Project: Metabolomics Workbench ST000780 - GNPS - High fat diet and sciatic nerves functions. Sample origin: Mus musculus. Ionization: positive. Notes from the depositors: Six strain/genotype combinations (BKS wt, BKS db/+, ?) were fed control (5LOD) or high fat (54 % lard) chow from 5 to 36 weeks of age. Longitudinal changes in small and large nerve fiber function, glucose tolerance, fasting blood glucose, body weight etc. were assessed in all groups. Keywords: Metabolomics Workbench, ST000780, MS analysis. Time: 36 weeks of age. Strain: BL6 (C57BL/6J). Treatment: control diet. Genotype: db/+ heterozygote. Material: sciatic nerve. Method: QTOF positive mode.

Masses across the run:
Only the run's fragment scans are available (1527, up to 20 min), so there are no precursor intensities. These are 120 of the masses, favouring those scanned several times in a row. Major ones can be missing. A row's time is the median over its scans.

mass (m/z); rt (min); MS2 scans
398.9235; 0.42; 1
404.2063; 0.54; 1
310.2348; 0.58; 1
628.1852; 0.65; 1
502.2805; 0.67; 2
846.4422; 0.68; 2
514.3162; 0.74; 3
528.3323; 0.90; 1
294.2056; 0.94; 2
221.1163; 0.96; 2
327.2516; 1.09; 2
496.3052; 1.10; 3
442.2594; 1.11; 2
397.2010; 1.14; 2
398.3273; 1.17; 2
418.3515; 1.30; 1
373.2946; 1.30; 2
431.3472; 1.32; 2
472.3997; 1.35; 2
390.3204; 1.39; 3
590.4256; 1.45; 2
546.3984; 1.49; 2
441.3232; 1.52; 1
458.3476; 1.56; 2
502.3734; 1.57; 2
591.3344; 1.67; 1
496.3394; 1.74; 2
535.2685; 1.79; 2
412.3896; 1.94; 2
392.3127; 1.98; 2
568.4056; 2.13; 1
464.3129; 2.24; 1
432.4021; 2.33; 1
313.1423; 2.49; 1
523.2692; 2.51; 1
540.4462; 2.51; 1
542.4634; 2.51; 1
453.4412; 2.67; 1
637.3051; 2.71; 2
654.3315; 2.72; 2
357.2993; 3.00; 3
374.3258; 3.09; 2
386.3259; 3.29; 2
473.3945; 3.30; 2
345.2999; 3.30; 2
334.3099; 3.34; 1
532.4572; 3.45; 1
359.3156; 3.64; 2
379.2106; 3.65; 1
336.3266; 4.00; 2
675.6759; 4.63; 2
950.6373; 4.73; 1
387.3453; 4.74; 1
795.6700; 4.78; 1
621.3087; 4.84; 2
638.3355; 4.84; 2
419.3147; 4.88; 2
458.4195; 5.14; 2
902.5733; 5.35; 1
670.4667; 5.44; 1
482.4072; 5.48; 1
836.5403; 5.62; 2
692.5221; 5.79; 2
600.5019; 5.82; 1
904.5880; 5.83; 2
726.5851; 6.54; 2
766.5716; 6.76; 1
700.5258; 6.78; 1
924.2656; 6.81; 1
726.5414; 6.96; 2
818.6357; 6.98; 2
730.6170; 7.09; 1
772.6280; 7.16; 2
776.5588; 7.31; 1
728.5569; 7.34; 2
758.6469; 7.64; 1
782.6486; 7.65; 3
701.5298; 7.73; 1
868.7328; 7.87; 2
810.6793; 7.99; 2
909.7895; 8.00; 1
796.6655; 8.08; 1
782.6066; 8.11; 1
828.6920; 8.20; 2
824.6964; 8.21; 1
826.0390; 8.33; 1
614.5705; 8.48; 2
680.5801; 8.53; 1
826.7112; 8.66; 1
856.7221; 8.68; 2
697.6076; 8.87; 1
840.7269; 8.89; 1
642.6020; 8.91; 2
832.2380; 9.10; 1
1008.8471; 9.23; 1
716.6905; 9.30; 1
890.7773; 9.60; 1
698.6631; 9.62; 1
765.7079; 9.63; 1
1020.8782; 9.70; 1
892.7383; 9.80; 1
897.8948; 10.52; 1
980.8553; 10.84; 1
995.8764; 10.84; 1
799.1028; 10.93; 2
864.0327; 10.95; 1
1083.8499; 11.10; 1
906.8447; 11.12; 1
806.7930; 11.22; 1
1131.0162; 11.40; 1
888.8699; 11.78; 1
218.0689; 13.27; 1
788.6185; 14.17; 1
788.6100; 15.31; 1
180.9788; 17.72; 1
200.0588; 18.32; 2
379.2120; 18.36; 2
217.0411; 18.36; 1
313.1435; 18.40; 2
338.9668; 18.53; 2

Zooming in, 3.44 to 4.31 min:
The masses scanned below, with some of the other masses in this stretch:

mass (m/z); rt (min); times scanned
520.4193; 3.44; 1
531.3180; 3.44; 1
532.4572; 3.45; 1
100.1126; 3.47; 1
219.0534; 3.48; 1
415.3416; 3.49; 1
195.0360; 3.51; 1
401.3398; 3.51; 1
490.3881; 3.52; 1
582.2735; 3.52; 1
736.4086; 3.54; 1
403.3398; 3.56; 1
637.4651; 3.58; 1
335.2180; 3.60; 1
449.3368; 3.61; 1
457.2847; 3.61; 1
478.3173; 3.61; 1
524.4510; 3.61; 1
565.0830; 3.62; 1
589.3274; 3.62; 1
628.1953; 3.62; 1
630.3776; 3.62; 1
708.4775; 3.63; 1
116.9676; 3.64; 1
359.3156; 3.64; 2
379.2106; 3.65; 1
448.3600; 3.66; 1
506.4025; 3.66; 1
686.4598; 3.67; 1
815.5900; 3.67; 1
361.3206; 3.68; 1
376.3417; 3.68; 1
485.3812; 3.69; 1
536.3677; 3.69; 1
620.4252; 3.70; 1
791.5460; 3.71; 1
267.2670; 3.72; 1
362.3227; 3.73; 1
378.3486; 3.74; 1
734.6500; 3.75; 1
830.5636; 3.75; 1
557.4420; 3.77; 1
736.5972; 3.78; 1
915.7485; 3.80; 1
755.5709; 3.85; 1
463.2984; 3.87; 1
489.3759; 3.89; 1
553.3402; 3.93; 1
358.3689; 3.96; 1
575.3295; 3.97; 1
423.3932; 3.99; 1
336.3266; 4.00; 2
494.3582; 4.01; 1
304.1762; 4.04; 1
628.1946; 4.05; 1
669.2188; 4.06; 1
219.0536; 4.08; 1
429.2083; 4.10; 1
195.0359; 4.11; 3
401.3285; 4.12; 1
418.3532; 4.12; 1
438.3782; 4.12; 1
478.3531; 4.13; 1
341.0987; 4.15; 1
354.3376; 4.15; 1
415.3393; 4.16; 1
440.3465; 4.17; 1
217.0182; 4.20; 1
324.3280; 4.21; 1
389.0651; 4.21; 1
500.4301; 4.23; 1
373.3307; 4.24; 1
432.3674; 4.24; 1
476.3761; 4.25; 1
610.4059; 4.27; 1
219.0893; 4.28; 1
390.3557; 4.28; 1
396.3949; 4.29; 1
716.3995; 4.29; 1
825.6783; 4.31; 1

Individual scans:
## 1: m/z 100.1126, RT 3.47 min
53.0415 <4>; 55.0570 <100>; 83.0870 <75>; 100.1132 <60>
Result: The ion is C6H14N+.

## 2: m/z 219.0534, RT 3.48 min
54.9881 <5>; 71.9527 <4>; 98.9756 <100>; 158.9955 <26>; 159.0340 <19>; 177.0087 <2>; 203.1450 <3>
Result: Reads as metal adduct ion.

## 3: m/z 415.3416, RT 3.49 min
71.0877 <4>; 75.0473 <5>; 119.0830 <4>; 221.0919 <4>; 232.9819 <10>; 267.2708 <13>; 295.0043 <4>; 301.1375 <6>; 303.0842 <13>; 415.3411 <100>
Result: Tentative composition C24H47O5+. This scan alone may not settle the call.

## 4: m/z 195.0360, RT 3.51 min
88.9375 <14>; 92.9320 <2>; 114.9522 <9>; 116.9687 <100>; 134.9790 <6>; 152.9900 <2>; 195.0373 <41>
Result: Reads as inorganic or metal-containing ion.

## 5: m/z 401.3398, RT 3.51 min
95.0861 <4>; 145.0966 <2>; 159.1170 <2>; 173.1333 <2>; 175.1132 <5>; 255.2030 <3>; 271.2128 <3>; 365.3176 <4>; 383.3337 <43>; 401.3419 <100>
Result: Likely formula C27H44O2 ([M+H]+, ion C27H45O2+).
Possible structures for C27H44O2 [M+H]+ (probability): alfacalcidol, C=C1C(=CC=C2CCCC3(C)C2CCC3C(C)CCCC(C)C)CC(O)CC1O 0.27 | cholesta-5,7-dien-3beta,25-diol, CC(CCCC(C)(C)O)C1CCC2C3=CC=C4CC(O)CCC4(C)C3CCC21C 0.05 | Calcidiol, C=C1CCC(O)CC1=CC=C1CCCC2(C)C1CCC2C(C)CCCC(C)(C)O 0.03 | other 0.65
Assigned peaks: 401.3419: C27H45O2+ precursor | 383.3337: C27H43O+ loss of H2O | 175.1132: C12H15O+ | 173.1333: C13H17+ | 159.1170: C12H15+ | 95.0861: C7H11+

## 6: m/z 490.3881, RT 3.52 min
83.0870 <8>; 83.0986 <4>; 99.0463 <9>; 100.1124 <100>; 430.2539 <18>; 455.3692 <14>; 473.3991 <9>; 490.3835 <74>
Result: Fragments with one fitting formula: 100.1124 C6H14N+, 83.0870 C6H11+. Ranked ion formulas (unconfirmed): C30H52NO4+, score 0.42.

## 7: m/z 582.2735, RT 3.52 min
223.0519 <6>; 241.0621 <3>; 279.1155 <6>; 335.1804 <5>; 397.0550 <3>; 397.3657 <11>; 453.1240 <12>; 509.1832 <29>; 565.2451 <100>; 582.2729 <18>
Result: Tentative composition C29H46NO7P2+.
Assigned peaks: 582.2729: C29H46NO7P2+ precursor | 565.2451: C29H43O7P2+ loss of NH3 | 509.1832: C25H35O7P2+ loss of C4H11N | 453.1240: C21H27O7P2+

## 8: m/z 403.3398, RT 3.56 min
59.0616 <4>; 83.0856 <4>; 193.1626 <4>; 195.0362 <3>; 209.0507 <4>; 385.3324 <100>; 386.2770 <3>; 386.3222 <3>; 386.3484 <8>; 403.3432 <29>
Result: Tentative composition C23H47O5+.
Possible structures for C23H46O5 [M+H]+ (probability): [2-hydroxy-3-(2-hydroxyethoxy)propyl] octadecanoate, CCCCCCCCCCCCCCCCCC(=O)OCC(O)COCCO 0.16 | 1,2,3,5-tetrahydroxytricosan-4-one, CCCCCCCCCCCCCCCCCCC(O)C(=O)C(O)C(O)CO 0.08 | 1,3-bis(1-hydroxydecoxy)propan-2-one, CCCCCCCCCC(O)OCC(=O)COC(O)CCCCCCCCC 0.08 | 1,3-dihydroxy-2,2-bis(hydroxymethyl)henicosan-4-one, CCCCCCCCCCCCCCCCCC(=O)C(O)C(CO)(CO)CO 0.04 | other 0.64
Assigned peaks: 403.3432: C23H47O5+ precursor | 385.3324: C23H45O4+ loss of H2O

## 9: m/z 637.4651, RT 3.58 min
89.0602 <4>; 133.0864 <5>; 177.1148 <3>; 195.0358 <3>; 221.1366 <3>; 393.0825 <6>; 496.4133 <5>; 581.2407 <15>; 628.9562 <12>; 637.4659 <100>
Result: Fragments with one fitting formula: 89.0602 C4H9O2+. Often a marker: 89.0602 (polyethylene glycol unit); isomers are possible.

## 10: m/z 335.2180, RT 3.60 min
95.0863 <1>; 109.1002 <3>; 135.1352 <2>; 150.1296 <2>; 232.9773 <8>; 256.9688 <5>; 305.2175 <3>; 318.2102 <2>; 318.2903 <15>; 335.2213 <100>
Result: Tentative composition C18H32NaO4+. Another ion of the same compound would help confirm this.

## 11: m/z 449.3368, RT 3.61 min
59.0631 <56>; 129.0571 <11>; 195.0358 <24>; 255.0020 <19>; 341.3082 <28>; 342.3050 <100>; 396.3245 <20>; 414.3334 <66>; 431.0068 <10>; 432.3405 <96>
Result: Ranked ion formulas (unconfirmed): C24H50O5P+, score 0.09.

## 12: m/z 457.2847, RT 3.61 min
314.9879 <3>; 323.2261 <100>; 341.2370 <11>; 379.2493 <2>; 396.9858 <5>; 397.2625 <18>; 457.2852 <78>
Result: Ranked ion formulas (unconfirmed): C30H37N2O2+, score 0.25.

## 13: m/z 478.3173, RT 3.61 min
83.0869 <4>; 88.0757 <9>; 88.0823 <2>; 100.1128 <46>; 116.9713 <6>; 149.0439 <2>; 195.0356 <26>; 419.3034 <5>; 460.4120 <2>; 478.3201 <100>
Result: Fragments with one fitting formula: 100.1128 C6H14N+, 88.0757 C4H10NO+, 83.0869 C6H11+.

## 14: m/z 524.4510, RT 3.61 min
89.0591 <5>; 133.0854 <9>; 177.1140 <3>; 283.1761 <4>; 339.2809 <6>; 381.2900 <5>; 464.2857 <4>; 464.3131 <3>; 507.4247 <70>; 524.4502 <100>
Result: Likely formula C28H58O7 ([M+NH4]+, ion C28H62NO7+). This scan alone may not settle the call.
Possible structures for C28H58O7 [M+NH4]+ (probability): CCCCCCCCCCCCCCCCOCCOCCOCCOCCOCCOCCO 0.48 | other 0.52
Assigned peaks: 524.4502: C28H62NO7+ precursor | 507.4247: C28H59O7+ loss of NH3 | 283.1761: C12H27O7+

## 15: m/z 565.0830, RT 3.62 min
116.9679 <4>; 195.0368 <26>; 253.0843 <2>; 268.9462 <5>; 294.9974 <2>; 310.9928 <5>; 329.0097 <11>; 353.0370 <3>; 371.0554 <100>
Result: Ranked ion formulas (unconfirmed): C27H22N2O8PS+, score 0.08.

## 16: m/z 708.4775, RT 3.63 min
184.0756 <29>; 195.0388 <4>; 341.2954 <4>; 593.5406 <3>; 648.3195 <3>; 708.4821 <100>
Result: Tentative composition C36H71NO10P+.
Assigned peaks: 708.4821: C36H71NO10P+ precursor | 184.0756: C12H10NO+

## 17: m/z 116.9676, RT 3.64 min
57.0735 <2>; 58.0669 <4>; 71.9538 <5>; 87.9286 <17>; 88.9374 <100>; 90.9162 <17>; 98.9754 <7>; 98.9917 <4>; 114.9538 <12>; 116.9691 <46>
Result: Reads as inorganic or metal-containing ion.

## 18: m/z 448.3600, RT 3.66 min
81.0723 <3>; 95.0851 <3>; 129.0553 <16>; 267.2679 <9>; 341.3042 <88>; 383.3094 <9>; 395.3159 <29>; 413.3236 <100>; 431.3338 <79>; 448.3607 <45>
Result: Mass differences fit NH3 to 431.3338, H2O + NH3 to 413.3236.

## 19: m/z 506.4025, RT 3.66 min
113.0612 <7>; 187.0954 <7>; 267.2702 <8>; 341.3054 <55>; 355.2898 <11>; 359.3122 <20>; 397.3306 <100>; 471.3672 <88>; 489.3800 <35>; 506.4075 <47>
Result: Likely formula C27H52O7 ([M+NH4]+, ion C27H56NO7+).
Assigned peaks: 506.4075: C27H56NO7+ precursor | 489.3800: C27H53O7+ loss of NH3 | 471.3672: C27H51O6+ loss of H2O + NH3 | 397.3306: C24H45O4+ | 341.3054: C21H41O3+ | 267.2702: C18H35O+ | 187.0954: C9H15O4+ | 113.0612: C6H9O2+

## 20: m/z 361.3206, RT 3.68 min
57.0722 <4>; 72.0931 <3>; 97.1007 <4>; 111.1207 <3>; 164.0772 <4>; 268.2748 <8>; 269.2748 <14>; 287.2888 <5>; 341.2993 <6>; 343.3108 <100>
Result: Tentative composition C21H43O4+. The selected precursor is its M+2 isotope peak.

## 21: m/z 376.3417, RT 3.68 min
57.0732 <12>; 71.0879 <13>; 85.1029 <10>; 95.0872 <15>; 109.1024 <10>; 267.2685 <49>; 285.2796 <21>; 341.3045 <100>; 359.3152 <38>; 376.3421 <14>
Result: Likely formula C21H42O4 ([M+NH4]+, ion C21H46NO4+).
Assigned peaks: 376.3421: C21H46NO4+ precursor | 359.3152: C21H43O4+ loss of NH3 | 341.3045: C21H41O3+ loss of H2O + NH3 | 285.2796: C18H37O2+ loss of C3H9NO2 | 267.2685: C18H35O+ | 109.1024: C8H13+

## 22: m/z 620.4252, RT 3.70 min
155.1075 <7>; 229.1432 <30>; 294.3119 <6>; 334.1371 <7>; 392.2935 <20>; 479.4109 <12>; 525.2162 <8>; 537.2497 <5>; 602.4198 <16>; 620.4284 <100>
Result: Tentative composition C32H63NO8P+.
Assigned peaks: 620.4284: C32H63NO8P+ precursor | 602.4198: C32H61NO7P+ loss of H2O | 479.4109: C30H55O4+ | 392.2935: C20H43NO4P+ | 229.1432: C12H21O4+ | 155.1075: C9H15O2+

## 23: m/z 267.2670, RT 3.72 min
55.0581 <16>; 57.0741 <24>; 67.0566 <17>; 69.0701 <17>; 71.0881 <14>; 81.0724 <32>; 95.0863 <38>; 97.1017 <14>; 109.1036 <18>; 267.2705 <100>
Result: The ion is C18H35O+. This scan alone may not settle the call.

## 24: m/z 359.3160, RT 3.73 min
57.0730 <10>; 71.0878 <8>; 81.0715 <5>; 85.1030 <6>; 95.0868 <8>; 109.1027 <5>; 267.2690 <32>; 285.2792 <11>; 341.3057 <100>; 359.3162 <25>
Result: Appears at about the same time as scan 21, and together they fit one molecule, C21H42O4, as [M+NH4]+ there and [M+H]+ here. Tentative: MG 18:0 (C21H42O4, [M+H]+).
Assigned peaks: 359.3162: C21H43O4+ precursor | 341.3057: C21H41O3+ loss of H2O | 285.2792: C18H37O2+ loss of C3H6O2 | 267.2690: C18H35O+ loss of C3H8O3 | 109.1027: C8H13+ | 95.0868: C7H11+

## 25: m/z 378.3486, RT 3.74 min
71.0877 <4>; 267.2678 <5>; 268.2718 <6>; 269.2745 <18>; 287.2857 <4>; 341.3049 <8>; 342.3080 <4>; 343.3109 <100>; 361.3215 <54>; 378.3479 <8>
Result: Tentative composition C21H46NO4+. The selected precursor is its M+2 isotope peak.

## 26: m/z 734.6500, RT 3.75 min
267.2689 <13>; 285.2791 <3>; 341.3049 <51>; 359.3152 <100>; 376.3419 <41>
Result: Elutes with scan 21, and the two masses fit one molecule, C21H42O4, as [M+NH4]+ there and [2M+NH4]+ here. Tentatively the lipid MG 18:0 (C21H42O4, [2M+NH4]+). Another ion of the same compound would help confirm this.
Assigned peaks: 376.3419: C21H46NO4+ | 359.3152: C21H43O4+ | 341.3049: C21H41O3+ | 267.2689: C18H35O+

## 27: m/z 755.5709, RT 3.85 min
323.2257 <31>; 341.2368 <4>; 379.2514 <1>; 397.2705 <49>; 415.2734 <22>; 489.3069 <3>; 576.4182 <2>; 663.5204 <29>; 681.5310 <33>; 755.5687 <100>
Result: Ranked ion formulas (unconfirmed): C42H80N2O7P+, score 0.09.

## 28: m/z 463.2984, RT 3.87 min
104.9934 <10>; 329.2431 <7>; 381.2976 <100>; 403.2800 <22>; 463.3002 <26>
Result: Mass differences fit C2H4O2 to 403.2800. Ranked ion formulas (unconfirmed): C22H43N2O8+, score 0.17.

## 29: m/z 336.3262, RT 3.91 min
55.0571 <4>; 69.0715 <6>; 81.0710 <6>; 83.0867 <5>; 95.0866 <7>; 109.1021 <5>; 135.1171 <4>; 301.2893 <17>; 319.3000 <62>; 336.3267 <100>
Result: The ion is C22H42NO+.
Assigned peaks: 336.3267: C22H42NO+ precursor | 319.3000: C22H39O+ loss of NH3 | 301.2893: C22H37+ loss of H2O + NH3 | 135.1171: C10H15+ | 109.1021: C8H13+ | 95.0866: C7H11+ | 83.0867: C6H11+ | 81.0710: C6H9+

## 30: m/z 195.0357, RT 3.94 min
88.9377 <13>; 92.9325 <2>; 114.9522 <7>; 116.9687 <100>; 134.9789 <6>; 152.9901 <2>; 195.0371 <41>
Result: Reads as inorganic or metal-containing ion.

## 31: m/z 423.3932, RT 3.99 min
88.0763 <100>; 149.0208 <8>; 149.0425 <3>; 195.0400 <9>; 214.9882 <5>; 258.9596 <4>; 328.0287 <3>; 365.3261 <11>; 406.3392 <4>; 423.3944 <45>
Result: Fragments with one fitting formula: 88.0763 C4H10NO+. Ranked ion formulas (unconfirmed): C26H51N2O2+, score 0.09.

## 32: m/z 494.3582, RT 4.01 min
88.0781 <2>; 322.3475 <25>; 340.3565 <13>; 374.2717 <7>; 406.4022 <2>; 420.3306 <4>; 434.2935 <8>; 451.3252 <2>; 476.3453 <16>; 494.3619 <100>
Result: Probably LPE O-20:1, C25H52NO6P, as [M+H]+.
Assigned peaks: 494.3619: C25H53NO6P+ precursor | 340.3565: C22H46NO+ | 322.3475: C22H44N+

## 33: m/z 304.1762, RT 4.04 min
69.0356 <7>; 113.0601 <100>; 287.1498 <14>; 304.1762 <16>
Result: Tentatively C=C(C)C(=O)OCCOCCOCCOC(=O)C(=C)C or a related isomer (C14H22O6, [M+NH4]+). Likely class: Carboxylic acids and derivatives.
Possible structures for C14H22O6 [M+NH4]+ (probability): C=C(C)C(=O)OCCOCCOCCOC(=O)C(=C)C 0.47 | other 0.53
Assigned peaks: 304.1762: C14H26NO6+ precursor | 287.1498: C14H23O6+ loss of NH3 | 113.0601: C6H9O2+

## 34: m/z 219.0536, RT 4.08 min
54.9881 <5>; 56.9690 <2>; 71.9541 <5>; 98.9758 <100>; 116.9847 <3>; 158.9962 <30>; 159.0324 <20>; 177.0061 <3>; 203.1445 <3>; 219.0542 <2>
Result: Reads as metal adduct ion.

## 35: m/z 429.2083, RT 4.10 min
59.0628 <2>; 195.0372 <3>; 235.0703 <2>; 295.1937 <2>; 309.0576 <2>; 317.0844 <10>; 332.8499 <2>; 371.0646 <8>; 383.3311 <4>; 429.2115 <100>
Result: The ion is C20H38NaO4S2+. Another ion of the same compound would help confirm this.

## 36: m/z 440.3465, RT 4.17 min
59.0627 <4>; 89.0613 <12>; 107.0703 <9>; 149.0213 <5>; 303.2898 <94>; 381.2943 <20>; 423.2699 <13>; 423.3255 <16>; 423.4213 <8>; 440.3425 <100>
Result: Fragments with one fitting formula: 107.0703 C4H11O3+. Ranked ion formulas (unconfirmed): C24H46N3O4+, score 0.08.

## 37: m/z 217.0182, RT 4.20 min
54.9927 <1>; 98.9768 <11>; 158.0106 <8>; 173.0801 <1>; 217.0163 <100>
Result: Likely iron adduct ion: FeC10H11NO+.

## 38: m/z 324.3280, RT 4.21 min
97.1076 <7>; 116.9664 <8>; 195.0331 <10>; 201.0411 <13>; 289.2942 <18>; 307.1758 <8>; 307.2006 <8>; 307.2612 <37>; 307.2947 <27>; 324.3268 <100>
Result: Tentative composition C21H42NO+. This scan alone may not settle the call.

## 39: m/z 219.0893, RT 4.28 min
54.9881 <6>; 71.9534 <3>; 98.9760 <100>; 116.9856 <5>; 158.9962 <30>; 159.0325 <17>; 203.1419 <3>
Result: Reads as metal adduct ion.

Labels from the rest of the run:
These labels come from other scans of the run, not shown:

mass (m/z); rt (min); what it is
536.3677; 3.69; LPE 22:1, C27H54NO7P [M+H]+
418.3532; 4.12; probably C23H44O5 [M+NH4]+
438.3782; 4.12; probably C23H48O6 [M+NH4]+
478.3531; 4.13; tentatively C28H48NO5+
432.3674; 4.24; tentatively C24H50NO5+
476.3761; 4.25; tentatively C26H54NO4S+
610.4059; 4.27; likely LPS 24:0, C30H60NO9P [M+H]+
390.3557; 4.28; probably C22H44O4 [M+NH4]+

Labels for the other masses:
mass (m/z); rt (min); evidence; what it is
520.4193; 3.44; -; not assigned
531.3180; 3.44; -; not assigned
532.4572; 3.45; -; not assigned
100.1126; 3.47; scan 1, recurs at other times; probably C6H14N+ (perhaps background, or a peak's tail)
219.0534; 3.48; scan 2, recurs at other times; probably a metal adduct ion (perhaps background, or a peak's tail)
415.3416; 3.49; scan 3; tentatively C24H47O5+
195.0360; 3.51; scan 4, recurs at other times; probably an inorganic or metal-containing ion (perhaps background, or a peak's tail)
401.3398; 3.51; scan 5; probably C27H44O2 [M+H]+
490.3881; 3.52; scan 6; not assigned
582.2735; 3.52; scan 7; tentatively C29H46NO7P2+
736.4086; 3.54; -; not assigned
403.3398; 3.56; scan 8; tentatively C23H47O5+
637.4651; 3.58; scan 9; not assigned
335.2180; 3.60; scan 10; tentatively C18H32NaO4+
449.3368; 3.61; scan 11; not assigned
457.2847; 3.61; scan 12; not assigned
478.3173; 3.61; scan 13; not assigned
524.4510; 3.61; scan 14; probably C28H58O7 [M+NH4]+
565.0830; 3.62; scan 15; not assigned
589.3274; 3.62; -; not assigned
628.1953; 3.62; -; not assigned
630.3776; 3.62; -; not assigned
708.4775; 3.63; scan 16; tentatively C36H71NO10P+
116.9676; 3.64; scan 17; probably an inorganic or metal-containing ion
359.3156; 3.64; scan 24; tentatively MG 18:0 or an isomer, C21H42O4 [M+H]+
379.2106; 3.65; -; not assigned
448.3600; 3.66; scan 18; not assigned
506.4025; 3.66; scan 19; probably C27H52O7 [M+NH4]+
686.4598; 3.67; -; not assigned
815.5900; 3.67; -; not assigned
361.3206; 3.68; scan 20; perhaps an isotope peak of C21H43O4+
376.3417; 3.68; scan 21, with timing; probably [M+NH4]+ of the molecule that gives 359.3156 (tentatively MG 18:0 or an isomer)
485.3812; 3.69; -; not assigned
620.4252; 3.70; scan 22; tentatively C32H63NO8P+
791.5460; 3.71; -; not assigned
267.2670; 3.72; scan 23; probably C18H35O+
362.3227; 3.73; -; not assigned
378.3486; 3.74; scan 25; perhaps an isotope peak of C21H46NO4+
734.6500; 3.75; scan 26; tentatively MG 18:0, C21H42O4 [2M+NH4]+
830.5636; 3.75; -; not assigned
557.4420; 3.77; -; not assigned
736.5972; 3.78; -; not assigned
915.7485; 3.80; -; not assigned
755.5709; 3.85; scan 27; not assigned
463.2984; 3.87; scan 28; not assigned
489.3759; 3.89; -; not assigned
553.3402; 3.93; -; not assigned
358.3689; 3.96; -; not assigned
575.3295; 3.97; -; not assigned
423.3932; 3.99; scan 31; not assigned
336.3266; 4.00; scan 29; C22H42NO+
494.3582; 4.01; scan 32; likely LPE O-20:1, C25H52NO6P [M+H]+
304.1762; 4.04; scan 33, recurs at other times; tentatively C=C(C)C(=O)OCCOCCOCCOC(=O)C(=C)C or an isomer, C14H22O6 [M+NH4]+, usually a lab contaminant (perhaps background, or a peak's tail)
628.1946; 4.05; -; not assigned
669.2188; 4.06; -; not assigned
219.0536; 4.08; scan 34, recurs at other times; probably a metal adduct ion (perhaps background, or a peak's tail)
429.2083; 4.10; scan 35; probably C20H38NaO4S2+
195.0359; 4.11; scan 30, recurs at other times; probably an inorganic or metal-containing ion (perhaps background, or a peak's tail)
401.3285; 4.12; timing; probably [M+H]+ of the molecule that gives 418.3532 (C23H44O5)
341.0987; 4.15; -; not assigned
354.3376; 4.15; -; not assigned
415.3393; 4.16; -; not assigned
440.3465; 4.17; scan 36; not assigned
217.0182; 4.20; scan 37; probably an iron adduct ion
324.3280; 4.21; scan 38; tentatively C21H42NO+
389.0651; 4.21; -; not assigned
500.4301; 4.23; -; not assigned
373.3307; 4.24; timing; probably [M+H]+ of the molecule that gives 390.3557 (C22H44O4)
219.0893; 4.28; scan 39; probably a metal adduct ion
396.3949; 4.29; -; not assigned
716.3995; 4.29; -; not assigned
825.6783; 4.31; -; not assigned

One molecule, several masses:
- At 3.64 min, 2 masses probably come from one molecule, tentatively MG 18:0 or an isomer (C21H42O4): 359.3156 [M+H]+ and 376.3417 [M+NH4]+.
- At 4.12 min, 2 masses probably come from one molecule, C23H44O5: 418.3532 [M+NH4]+ and 401.3285 [M+H]+.
- At 4.28 min, 2 masses probably come from one molecule, C22H44O4: 390.3557 [M+NH4]+ and 373.3307 [M+H]+.